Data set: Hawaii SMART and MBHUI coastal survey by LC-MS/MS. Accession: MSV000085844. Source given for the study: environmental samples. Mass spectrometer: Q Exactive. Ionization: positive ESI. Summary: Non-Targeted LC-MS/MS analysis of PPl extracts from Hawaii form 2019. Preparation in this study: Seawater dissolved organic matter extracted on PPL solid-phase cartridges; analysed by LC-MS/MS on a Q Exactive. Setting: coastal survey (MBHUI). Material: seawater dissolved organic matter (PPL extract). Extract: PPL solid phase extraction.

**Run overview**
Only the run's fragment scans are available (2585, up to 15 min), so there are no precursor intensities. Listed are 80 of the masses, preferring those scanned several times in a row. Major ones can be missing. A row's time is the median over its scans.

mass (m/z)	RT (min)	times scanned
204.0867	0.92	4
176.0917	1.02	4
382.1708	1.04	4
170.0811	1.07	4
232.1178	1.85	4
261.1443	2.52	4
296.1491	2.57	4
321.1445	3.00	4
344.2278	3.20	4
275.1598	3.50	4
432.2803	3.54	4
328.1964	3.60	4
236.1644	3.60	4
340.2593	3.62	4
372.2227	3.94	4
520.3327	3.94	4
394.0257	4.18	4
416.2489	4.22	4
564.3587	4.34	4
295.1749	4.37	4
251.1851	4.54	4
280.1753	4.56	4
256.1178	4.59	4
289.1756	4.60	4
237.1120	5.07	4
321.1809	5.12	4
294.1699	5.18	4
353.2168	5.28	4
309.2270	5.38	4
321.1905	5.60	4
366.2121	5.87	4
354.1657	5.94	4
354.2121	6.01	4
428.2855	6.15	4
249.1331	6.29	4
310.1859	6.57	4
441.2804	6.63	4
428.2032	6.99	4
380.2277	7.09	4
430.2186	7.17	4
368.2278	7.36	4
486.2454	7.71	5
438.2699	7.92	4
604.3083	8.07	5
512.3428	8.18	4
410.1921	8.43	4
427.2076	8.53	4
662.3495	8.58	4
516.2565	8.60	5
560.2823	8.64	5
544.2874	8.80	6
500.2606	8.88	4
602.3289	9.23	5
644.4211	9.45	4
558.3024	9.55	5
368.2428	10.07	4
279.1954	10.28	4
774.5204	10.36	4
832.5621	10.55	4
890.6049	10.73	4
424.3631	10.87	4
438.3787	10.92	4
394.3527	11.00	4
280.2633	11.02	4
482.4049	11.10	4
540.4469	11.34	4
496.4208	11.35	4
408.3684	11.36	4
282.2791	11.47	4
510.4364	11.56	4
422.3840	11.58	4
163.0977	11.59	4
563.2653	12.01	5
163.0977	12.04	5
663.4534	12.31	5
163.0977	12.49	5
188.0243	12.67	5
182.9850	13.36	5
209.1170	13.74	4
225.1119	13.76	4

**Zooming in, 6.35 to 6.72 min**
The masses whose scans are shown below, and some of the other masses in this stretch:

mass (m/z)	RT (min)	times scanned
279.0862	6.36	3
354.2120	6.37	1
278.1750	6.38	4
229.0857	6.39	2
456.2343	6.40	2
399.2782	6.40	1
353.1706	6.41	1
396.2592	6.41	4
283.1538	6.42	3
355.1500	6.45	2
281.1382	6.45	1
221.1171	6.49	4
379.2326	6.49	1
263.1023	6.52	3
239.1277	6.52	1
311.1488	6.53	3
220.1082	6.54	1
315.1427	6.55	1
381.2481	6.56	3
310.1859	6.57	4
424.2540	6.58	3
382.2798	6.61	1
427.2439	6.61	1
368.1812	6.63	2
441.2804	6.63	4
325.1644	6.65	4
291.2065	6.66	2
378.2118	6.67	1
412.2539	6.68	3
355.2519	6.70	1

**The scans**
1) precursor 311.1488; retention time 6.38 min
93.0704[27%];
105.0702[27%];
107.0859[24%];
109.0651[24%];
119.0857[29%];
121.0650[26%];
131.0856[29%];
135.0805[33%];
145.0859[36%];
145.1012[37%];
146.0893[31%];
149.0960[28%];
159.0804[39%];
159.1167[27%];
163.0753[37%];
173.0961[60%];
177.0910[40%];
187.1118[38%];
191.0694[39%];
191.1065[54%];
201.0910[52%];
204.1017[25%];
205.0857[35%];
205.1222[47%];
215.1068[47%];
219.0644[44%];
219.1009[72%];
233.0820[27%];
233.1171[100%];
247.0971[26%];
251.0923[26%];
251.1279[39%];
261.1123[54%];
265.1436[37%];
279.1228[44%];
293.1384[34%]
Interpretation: Likely formula C16H22O6 ([M+H]+, ion C16H23O6+).

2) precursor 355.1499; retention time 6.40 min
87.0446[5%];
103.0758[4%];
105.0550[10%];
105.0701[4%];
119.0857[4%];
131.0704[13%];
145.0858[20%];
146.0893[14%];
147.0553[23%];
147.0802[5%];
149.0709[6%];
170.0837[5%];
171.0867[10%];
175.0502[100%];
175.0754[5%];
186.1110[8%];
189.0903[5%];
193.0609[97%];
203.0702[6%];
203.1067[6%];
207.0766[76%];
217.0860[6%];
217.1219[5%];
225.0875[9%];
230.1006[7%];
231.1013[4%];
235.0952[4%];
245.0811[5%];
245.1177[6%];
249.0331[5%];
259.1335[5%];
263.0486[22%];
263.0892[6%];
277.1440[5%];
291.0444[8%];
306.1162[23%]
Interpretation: Ranked ion formulas (unconfirmed): C16H23N2O7+ 0.45. Small ions: 147.0553 C8H7N2O+, 131.0704 C6H11O3+, 105.0550 C4H9O3+.

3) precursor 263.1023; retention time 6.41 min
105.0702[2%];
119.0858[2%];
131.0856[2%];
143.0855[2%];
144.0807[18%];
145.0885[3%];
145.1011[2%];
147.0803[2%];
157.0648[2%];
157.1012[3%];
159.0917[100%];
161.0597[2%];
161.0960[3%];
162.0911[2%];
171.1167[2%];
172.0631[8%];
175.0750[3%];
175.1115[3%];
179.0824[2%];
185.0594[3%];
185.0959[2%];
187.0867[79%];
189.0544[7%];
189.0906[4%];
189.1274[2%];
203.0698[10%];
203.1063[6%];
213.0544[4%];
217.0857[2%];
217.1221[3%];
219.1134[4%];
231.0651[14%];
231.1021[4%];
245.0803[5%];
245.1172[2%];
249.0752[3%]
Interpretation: Tentative composition C13H15N2O4+.

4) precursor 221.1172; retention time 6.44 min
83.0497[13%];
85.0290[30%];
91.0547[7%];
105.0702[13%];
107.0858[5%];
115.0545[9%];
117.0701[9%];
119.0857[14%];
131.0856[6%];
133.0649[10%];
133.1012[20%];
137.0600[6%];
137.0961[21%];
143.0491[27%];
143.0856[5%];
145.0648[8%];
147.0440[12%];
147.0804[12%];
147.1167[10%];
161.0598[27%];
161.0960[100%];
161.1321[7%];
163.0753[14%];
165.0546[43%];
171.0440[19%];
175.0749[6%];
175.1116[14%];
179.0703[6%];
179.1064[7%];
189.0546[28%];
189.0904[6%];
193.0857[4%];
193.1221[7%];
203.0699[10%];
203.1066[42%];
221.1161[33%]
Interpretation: Assigned product ions: 203.1066 C13H15O2+, 165.0546 C9H9O3+, 161.0960 C11H13O+, 161.0598 C10H9O2+, 143.0491 C10H7O+, 85.0290 C4H5O2+. The ion is C13H17O3+.
Chance of each structure for C13H16O3 [M+H]+:
  CC(=O)C=CC12OC1(C)C=CC(=O)C2(C)C, p=0.19
  other, p=0.81

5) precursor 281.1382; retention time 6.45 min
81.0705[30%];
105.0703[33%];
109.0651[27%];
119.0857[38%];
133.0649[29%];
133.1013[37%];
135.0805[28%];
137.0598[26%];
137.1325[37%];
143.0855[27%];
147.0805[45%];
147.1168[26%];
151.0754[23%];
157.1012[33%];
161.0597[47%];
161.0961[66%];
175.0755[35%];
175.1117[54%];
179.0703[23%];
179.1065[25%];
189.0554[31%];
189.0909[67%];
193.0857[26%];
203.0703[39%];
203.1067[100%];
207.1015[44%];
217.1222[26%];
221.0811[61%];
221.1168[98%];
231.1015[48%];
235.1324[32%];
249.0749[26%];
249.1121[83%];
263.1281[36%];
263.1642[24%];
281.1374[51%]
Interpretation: Losses from the precursor: H2O to 263.1281, CH4O to 249.1121, C2H4O2 to 221.1168, C6H10O5 to 119.0857. Small ions: 147.0805 C10H11O+, 137.1325 C10H17+, 133.1013 C10H13+, 119.0857 C9H11+, 105.0703 C8H9+.

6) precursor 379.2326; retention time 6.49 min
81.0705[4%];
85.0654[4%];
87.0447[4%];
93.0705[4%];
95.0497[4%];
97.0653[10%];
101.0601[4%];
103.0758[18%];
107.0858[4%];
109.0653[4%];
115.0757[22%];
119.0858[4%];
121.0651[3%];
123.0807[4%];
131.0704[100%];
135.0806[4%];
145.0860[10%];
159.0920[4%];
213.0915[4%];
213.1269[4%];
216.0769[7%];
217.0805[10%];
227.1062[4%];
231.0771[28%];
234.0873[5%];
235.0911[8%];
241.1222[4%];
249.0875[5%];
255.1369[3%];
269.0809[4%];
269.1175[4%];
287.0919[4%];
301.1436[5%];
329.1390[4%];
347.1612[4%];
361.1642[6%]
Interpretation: Ranked ion formulas (unconfirmed): C18H35O8+ 0.54. Top candidate: [M+H]+ of C18H34O8. Small ions: 145.0860 C7H13O3+, 131.0704 C6H11O3+, 115.0757 C6H11O2+, 103.0758 C5H11O2+, 97.0653 C6H9O+.

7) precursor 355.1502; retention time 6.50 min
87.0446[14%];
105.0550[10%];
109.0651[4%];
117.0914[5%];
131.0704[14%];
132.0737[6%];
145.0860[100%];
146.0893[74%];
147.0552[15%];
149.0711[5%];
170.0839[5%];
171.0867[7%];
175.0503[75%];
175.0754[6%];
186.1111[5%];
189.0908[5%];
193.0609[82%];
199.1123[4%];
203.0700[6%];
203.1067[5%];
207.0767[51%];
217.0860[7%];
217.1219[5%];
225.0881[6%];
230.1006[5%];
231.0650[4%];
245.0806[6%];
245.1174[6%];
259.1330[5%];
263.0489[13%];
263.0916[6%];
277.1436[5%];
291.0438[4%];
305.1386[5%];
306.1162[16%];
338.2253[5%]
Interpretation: Ranked ion formulas (unconfirmed): C16H23N2O7+ 0.15. Small ions: 145.0860 C7H13O3+, 131.0704 C6H11O3+, 117.0914 C6H13O2+, 105.0550 C4H9O3+, 87.0446 C4H7O2+.

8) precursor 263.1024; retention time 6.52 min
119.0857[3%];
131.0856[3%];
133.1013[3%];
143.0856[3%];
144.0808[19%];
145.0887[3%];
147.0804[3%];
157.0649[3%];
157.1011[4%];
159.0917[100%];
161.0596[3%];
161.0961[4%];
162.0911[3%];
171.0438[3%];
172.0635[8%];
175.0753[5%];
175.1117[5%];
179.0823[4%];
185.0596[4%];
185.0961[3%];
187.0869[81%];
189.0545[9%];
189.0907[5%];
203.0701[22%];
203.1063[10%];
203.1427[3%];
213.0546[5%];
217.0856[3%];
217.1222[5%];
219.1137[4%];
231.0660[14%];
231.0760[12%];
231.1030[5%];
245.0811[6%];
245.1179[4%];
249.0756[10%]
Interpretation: Assigned product ions: 203.0701 C12H11O3+, 187.0869 C11H11N2O+, 159.0917 C10H11N2+, 144.0808 C10H10N+. Tentative composition C13H15N2O4+.

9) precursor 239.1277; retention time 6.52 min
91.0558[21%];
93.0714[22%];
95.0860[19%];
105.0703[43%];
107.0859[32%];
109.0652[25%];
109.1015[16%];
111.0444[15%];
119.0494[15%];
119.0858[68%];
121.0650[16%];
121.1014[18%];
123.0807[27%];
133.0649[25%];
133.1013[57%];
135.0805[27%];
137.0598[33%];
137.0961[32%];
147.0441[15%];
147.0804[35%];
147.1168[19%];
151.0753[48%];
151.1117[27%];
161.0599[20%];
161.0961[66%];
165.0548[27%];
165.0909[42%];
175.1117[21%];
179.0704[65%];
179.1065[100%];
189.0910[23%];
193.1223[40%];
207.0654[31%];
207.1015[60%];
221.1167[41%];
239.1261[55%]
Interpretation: Losses from the precursor: CH4O to 207.1015, CH2O2 to 193.1223, C2H4O2 to 179.1065, C5H8O4 to 107.0859. Small ions: 137.0961 C9H13O+, 133.1013 C10H13+, 119.0858 C9H11+, 107.0859 C8H11+, 105.0703 C8H9+.

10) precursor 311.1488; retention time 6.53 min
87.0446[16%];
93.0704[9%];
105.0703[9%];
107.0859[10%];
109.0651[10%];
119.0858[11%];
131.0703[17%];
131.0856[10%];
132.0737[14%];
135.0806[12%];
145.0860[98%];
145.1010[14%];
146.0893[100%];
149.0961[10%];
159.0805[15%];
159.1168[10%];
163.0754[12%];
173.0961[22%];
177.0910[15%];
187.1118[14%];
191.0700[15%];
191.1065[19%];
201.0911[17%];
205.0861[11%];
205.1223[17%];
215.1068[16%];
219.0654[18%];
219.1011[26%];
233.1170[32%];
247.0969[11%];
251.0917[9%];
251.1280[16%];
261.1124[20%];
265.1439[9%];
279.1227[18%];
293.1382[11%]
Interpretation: The ion is C16H23O6+.

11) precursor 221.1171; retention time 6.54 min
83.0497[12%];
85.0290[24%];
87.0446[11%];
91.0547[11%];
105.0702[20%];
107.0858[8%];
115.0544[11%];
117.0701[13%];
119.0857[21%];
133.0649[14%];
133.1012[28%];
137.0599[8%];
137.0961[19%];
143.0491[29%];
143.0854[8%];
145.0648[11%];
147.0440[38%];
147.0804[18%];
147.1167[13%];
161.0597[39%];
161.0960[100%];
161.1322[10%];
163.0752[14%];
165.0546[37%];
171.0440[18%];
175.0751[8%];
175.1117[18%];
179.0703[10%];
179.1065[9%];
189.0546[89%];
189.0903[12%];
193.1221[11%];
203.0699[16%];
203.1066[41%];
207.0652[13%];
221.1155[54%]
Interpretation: Losses from the precursor: H2O to 203.1066, CH2O2 to 175.1117, C4H8 to 165.0546, C2H4O2 to 161.0960. Small ions: 137.0961 C9H13O+, 133.1012 C10H13+, 119.0857 C9H11+, 105.0702 C8H9+, 85.0290 C4H5O2+.

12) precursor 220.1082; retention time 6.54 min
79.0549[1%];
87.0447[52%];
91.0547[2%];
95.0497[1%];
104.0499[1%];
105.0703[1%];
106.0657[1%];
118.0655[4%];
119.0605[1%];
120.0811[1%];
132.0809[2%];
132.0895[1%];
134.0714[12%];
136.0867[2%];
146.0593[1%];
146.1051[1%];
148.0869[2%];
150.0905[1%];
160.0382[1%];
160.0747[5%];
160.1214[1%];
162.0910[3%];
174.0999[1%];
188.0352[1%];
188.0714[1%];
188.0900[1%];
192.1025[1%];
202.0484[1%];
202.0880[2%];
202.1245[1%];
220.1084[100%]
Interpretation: Fragments: 134.0714 C7H8N3+, 87.0447 C4H7O2+. Likely formula C11H13N3O2 ([M+H]+, ion C11H14N3O2+).

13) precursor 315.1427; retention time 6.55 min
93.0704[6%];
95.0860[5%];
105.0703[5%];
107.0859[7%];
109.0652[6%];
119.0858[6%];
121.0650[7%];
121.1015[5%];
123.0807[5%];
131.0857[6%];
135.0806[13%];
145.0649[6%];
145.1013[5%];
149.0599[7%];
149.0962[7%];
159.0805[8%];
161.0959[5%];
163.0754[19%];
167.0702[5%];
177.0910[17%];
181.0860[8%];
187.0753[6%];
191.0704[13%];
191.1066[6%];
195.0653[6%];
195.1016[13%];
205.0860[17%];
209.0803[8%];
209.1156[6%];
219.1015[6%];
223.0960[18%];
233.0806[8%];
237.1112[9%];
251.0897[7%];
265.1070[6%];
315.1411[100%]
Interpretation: Losses from the precursor: C6H12O6 to 135.0806. Small ions: 159.0805 C11H11O+, 149.0962 C10H13O+, 135.0806 C9H11O+, 121.0650 C8H9O+, 107.0859 C8H11+.

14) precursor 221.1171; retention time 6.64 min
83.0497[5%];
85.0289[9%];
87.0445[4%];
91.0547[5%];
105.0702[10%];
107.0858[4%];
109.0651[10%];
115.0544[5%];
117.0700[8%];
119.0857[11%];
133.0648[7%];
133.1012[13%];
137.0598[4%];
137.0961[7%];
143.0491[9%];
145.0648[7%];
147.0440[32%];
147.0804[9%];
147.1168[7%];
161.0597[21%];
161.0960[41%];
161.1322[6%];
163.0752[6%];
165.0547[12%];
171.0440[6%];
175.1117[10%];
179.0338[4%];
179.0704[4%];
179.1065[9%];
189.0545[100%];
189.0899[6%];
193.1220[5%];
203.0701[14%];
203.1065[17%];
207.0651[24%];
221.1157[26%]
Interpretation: Peaks explained: 161.0960 C11H13O+, 161.0597 C10H9O2+, 147.0440 C9H7O2+. Likely formula C13H16O3 ([M+H]+, ion C13H17O3+).

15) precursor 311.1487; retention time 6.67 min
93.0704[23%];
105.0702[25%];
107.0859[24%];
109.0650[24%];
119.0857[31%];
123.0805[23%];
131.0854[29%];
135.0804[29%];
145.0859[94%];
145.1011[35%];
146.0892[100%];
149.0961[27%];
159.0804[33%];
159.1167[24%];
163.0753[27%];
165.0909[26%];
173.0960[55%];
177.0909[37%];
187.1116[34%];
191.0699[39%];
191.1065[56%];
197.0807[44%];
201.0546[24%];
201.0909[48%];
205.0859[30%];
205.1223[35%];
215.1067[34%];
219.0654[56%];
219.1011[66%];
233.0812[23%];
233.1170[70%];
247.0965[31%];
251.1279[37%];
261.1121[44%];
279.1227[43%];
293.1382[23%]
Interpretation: The ion is C16H23O6+.

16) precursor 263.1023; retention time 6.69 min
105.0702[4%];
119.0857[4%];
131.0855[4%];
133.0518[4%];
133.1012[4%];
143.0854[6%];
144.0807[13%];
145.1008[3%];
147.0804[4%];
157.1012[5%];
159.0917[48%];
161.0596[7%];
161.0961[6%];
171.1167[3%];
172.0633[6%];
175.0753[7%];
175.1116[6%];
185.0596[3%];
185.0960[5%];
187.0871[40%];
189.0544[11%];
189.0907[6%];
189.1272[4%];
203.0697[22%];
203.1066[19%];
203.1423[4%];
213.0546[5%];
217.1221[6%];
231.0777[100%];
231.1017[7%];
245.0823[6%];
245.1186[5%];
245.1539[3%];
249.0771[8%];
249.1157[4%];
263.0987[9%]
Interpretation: Tentative composition C13H15N2O4+.

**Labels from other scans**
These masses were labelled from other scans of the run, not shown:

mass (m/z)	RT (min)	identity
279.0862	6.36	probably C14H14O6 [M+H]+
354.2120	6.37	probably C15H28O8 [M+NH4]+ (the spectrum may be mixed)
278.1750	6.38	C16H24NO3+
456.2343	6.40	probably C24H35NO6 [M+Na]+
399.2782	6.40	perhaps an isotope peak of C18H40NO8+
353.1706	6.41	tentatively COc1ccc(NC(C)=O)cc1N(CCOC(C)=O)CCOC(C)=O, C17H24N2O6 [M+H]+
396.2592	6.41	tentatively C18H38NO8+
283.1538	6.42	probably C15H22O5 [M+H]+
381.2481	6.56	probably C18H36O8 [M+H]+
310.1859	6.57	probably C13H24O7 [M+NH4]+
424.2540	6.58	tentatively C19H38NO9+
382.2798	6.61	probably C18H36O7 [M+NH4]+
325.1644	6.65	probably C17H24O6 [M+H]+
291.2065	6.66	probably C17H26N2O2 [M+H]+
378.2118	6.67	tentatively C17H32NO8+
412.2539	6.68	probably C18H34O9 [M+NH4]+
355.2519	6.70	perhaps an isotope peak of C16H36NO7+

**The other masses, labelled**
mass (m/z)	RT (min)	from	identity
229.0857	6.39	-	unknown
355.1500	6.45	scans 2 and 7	unknown
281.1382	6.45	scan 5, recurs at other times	unknown (perhaps background, or a peak's tail)
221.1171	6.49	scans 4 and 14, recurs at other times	probably C13H16O3 [M+H]+ (perhaps background, or a peak's tail)
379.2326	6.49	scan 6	unknown
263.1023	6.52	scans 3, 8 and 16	tentatively C13H15N2O4+
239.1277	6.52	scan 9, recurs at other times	unknown (perhaps background, or a peak's tail)
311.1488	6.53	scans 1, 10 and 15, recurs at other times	probably C16H22O6 [M+H]+ (perhaps background, or a peak's tail)
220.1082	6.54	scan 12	probably C11H13N3O2 [M+H]+
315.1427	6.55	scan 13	unknown
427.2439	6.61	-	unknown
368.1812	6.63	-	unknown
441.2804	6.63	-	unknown